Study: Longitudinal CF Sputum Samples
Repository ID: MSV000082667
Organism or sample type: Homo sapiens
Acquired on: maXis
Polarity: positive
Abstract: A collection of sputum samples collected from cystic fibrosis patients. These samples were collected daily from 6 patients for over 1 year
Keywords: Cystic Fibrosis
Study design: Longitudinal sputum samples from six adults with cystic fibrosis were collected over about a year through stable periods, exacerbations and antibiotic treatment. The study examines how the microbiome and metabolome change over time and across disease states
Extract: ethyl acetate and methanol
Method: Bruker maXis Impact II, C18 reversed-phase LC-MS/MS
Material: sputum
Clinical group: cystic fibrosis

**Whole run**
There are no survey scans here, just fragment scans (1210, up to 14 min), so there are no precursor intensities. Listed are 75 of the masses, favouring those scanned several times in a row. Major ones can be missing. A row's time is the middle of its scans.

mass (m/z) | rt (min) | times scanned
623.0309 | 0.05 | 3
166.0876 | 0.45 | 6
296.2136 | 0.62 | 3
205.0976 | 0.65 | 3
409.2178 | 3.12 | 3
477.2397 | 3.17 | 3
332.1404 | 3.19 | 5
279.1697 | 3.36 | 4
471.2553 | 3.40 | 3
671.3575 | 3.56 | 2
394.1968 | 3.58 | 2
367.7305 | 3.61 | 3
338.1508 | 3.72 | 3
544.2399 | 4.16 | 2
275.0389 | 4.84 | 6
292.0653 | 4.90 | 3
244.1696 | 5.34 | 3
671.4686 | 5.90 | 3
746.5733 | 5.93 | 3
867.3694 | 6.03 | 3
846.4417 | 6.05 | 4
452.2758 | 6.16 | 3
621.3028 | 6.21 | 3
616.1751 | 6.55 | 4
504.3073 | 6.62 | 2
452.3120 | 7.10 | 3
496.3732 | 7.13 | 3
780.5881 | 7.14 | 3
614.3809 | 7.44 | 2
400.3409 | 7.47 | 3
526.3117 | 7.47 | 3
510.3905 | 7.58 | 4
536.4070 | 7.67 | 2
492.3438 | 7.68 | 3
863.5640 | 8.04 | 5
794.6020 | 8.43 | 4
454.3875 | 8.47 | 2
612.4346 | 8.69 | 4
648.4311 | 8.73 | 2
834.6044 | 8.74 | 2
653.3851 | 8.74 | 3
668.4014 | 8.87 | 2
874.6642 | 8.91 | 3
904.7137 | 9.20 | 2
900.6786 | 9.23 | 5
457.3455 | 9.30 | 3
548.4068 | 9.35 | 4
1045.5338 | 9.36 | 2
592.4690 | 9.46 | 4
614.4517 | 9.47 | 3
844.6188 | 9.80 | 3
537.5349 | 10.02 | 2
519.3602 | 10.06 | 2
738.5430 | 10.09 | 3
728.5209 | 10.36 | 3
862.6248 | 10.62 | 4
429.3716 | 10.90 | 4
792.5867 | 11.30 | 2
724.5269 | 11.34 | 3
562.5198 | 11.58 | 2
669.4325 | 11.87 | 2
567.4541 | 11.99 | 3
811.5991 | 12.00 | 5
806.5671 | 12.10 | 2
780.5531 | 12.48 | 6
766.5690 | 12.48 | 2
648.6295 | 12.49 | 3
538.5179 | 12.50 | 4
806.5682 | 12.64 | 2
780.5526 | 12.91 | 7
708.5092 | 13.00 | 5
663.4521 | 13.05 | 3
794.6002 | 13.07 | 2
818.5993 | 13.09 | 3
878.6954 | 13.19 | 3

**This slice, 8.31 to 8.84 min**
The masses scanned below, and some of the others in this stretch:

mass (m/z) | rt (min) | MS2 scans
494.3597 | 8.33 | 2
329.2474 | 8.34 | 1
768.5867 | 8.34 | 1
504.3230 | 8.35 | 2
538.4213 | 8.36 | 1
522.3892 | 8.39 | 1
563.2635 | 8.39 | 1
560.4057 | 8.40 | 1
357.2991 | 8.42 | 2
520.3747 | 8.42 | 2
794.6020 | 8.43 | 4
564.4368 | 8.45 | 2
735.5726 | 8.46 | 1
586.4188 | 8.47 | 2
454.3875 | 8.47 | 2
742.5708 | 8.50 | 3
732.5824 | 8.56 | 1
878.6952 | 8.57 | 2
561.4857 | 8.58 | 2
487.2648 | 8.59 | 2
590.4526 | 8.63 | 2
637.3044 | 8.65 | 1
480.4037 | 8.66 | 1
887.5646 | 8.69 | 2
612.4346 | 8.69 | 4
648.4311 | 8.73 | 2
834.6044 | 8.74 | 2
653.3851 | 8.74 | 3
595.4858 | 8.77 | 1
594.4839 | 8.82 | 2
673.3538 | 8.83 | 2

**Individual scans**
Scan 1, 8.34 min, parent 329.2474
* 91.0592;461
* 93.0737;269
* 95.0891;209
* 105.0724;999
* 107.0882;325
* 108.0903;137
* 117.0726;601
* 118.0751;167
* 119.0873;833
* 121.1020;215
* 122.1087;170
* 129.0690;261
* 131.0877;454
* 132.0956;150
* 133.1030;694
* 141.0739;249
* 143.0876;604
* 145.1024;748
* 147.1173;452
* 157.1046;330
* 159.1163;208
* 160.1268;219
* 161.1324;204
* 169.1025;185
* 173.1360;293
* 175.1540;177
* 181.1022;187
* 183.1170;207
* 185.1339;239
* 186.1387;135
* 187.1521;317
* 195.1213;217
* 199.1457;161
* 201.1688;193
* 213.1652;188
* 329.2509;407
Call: Composition C22H33O2+; not identified further. A better scan would help confirm this. Much of the strong signal is not assigned to this ion.

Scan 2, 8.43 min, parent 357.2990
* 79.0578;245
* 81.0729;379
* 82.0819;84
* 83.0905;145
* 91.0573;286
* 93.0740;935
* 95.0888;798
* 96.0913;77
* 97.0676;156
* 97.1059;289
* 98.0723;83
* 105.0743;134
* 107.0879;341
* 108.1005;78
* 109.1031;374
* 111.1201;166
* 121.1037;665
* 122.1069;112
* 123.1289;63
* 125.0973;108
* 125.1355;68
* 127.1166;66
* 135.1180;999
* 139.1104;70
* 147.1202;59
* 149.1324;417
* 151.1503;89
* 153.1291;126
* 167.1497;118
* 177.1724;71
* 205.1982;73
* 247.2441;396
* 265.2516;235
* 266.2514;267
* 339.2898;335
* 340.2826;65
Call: Ion C21H41O4+, likely [M+H]+ of C21H40O4; structure open. Much of the strong signal is not assigned to this ion.

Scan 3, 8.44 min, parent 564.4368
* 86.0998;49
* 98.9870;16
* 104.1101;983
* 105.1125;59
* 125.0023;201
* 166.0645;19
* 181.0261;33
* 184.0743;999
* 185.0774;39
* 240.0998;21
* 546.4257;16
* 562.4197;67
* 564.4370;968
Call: A weak lead: LPC O-22:1, C30H62NO6P, [M+H]+.

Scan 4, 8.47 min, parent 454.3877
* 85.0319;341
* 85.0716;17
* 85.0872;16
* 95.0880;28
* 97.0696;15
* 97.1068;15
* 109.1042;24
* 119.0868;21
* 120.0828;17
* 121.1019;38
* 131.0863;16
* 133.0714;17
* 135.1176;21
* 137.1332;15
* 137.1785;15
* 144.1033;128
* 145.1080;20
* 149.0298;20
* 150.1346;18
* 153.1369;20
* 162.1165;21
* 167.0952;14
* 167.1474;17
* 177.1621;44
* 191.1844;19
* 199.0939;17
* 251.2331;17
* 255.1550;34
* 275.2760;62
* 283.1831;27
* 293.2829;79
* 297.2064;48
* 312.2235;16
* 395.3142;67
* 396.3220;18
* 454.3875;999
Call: Composition C27H52NO4+; not identified further.

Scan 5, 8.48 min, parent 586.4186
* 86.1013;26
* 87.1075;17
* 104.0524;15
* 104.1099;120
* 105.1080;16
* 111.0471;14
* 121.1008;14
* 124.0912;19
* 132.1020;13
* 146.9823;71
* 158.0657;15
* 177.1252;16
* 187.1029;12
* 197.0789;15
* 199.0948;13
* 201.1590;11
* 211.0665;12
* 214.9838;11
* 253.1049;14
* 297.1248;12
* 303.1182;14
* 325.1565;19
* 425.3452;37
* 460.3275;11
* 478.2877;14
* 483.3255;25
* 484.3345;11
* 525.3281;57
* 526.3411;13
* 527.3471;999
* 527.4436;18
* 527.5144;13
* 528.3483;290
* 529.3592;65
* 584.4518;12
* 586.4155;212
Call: Comes out with scan 3, and the two masses fit one molecule, C30H62NO6P, as [M+H]+ there and [M+Na]+ here. Likely the lipid LPC O-22:1 (C30H62NO6P, [M+Na]+).
Annotated peaks: 146.9823 = C2H5NaO4P+; 527.3471 = C27H53NaO6P+ (C3H9N lost); 529.3592 = C27H55NaO6P+ (C3H7N lost); 586.4155 = precursor

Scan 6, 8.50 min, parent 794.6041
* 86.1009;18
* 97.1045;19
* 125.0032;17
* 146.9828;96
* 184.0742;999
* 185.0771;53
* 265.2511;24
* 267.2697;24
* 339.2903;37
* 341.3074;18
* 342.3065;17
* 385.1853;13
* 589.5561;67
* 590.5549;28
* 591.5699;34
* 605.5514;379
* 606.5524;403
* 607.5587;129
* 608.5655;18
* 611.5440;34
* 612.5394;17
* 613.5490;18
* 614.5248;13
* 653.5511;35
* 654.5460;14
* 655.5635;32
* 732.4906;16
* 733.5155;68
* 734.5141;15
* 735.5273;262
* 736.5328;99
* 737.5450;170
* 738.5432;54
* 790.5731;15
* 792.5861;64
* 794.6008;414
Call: Best ion formula, uncertain: C44H86NNaO7P+. Class: Glycerophospholipids.
Annotated peaks: 146.9828 = C2H5NaO4P+; 735.5273 = C41H77NaO7P+ (C3H9N lost); 737.5450 = C41H79NaO7P+ (C3H7N lost); 738.5432 = C40H78NNaO7P+ (C4H8 lost); 794.6008 = precursor

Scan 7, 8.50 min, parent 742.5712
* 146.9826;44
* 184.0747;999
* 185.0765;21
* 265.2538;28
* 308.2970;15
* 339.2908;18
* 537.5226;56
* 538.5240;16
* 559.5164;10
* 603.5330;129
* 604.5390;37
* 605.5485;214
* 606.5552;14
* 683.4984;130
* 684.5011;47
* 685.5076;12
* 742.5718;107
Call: Likely the lipid PC O-34:3 (C42H80NO7P, [M+H]+).
Annotated peaks: 537.5226 = C35H69O3+; 603.5330 = C39H71O4+; 605.5485 = C39H73O4+; 683.4984 = C39H72O7P+ (C3H9N lost); 742.5718 = precursor

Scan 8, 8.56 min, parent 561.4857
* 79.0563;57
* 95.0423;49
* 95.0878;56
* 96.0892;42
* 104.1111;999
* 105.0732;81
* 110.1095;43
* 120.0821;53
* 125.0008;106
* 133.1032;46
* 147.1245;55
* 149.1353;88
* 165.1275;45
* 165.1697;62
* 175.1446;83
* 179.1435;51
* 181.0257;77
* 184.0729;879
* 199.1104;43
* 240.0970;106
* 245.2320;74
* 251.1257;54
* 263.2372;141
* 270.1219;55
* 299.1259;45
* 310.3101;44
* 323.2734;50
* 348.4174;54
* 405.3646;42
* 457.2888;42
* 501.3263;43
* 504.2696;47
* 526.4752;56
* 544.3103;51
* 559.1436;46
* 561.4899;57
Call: Small ions: 147.1245 C5H15N4O+, 120.0821 C8H10N+.

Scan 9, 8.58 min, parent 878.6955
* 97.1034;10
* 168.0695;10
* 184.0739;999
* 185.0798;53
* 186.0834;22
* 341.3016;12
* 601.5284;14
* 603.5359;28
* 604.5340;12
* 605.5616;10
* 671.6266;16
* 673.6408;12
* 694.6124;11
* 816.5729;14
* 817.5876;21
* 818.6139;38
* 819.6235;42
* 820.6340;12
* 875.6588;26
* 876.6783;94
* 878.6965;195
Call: Ion C52H97NO7P+, likely [M+H]+ of C52H96NO7P; structure open.
Annotated peaks: 819.6235 = C49H88O7P+ (C3H9N lost); 878.6965 = precursor

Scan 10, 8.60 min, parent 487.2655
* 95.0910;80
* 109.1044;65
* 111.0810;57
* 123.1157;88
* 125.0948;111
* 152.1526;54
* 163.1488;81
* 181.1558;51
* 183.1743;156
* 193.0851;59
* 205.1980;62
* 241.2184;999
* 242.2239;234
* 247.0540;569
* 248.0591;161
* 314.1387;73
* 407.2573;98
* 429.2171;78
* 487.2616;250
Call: Small ions: 163.1488 C12H19+. Candidate ion formulas, none certain: C26H40NaO7+ 0.20.

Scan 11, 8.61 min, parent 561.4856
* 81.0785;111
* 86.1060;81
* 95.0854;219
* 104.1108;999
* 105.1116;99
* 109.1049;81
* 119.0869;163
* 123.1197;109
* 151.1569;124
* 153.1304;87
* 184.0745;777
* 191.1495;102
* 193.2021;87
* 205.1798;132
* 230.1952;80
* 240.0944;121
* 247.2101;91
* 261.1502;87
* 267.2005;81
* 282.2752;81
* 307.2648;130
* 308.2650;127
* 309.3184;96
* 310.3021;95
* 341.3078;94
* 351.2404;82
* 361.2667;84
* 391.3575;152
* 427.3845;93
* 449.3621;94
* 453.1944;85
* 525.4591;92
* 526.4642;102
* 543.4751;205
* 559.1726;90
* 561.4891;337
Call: Losses from the precursor: H2O to 543.4751. Small ions: 119.0869 C9H11+, 95.0854 C7H11+.

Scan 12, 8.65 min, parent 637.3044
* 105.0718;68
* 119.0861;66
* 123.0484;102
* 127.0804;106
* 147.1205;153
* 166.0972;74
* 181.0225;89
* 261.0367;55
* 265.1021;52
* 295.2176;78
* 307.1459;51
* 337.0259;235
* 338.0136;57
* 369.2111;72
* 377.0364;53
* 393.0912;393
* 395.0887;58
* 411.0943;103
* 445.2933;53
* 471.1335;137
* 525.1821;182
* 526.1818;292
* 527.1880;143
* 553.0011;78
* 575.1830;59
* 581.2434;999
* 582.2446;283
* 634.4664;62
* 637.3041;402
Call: Losses from the precursor: C4H8 to 581.2434. Small ions: 119.0861 C9H11+. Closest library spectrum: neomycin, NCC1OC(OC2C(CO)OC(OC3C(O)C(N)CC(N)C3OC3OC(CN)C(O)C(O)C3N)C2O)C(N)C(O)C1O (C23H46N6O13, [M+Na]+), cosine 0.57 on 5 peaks; too weak to name it.

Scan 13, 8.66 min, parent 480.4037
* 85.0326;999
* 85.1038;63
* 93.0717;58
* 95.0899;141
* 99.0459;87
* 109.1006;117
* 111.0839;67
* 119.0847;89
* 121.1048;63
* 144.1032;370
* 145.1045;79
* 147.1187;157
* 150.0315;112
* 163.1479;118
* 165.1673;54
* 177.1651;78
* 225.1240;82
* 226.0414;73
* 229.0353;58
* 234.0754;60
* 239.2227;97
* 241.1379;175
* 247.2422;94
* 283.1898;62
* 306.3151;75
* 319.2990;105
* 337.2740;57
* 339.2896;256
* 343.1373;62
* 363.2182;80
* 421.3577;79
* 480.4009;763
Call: Best ion formula, uncertain: C29H54NO4+.

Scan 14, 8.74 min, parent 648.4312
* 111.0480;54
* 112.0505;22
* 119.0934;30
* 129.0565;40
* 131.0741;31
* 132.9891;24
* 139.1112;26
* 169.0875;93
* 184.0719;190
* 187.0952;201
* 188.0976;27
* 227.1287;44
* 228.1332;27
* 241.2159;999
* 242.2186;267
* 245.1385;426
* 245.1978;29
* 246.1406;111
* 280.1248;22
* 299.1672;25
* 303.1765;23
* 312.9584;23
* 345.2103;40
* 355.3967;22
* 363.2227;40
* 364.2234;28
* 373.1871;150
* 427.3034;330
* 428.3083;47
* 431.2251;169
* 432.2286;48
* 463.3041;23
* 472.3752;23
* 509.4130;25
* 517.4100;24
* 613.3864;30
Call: Ion C33H62NO11+, likely [M+NH4]+ of C33H58O11; structure open. Another ion of the same compound would help confirm this.
Annotated peaks: 169.0875 = C9H13O3+; 187.0952 = C9H15O4+; 227.1287 = C12H19O4+; 241.2159 = C15H29O2+; 245.1385 = C12H21O5+; 373.1871 = C18H29O8+; 427.3034 = C24H43O6+; 431.2251 = C21H35O9+

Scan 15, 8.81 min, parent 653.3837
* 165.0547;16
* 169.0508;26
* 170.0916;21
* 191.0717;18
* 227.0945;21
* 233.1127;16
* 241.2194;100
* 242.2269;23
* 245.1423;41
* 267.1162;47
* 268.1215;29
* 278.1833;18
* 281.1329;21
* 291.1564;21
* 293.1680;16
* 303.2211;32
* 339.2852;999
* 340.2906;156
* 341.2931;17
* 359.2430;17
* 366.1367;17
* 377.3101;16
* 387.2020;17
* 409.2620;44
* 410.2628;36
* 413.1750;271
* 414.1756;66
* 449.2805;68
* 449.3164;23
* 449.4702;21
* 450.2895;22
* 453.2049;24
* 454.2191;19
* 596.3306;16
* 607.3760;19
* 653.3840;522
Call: Elutes with scan 14, and together they fit one molecule, C33H58O11, as [M+NH4]+ there and [M+Na]+ here. The ion is then C33H58NaO11+.
Annotated peaks: 339.2852 = C19H40NaO3+; 409.2620 = C23H37O6+; 653.3840 = precursor

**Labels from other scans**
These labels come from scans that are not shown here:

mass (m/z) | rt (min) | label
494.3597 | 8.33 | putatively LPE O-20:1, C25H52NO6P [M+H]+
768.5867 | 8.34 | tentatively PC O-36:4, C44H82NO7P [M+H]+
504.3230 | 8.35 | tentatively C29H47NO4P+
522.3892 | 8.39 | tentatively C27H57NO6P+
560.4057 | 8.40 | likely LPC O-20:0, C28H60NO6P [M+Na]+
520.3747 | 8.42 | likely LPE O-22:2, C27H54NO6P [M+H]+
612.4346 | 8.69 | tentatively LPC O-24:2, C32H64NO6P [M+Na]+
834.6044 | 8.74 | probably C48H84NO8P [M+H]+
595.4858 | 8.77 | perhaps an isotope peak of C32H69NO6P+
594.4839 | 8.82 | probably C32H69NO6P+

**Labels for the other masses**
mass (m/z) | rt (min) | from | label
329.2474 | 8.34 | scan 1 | probably C22H33O2+ (the spectrum may be mixed)
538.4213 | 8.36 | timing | probably [M+H]+ of the molecule that gives 560.4057 (likely LPC O-20:0)
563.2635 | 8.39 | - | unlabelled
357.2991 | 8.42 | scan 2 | probably C21H40O4 [M+H]+ (the spectrum may be mixed)
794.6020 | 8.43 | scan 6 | tentatively C44H86NNaO7P+
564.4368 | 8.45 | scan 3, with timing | probably [M+H]+ of the molecule that gives 586.4188 (likely LPC O-22:1)
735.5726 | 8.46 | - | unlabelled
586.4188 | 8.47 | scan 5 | likely LPC O-22:1, C30H62NO6P [M+Na]+
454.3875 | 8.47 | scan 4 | probably C27H52NO4+
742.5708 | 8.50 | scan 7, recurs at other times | likely PC O-34:3, C42H80NO7P [M+H]+ (perhaps background, or a peak's tail)
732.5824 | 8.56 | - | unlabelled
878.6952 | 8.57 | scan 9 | probably C52H96NO7P [M+H]+
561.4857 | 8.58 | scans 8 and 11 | unlabelled
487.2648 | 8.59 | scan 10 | unlabelled
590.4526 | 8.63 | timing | probably [M+H]+ of the molecule that gives 612.4346 (tentatively LPC O-24:2)
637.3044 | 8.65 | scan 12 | unlabelled
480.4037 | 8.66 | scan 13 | tentatively C29H54NO4+
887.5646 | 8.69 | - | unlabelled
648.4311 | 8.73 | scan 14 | probably C33H58O11 [M+NH4]+
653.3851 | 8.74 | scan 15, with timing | probably [M+Na]+ of the molecule that gives 648.4311 (C33H58O11)
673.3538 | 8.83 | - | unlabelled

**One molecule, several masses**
- At 8.40 min, 2 masses probably come from one molecule, likely LPC O-20:0 (C28H60NO6P): 560.4057 [M+Na]+ and 538.4213 [M+H]+.
- At 8.47 min, 2 masses probably come from one molecule, likely LPC O-22:1 (C30H62NO6P): 586.4188 [M+Na]+ and 564.4368 [M+H]+.
- At 8.69 min, 2 masses probably come from one molecule, tentatively LPC O-24:2 (C32H64NO6P): 612.4346 [M+Na]+ and 590.4526 [M+H]+.
- At 8.73 min, 2 masses probably come from one molecule, C33H58O11: 648.4311 [M+NH4]+ and 653.3851 [M+Na]+.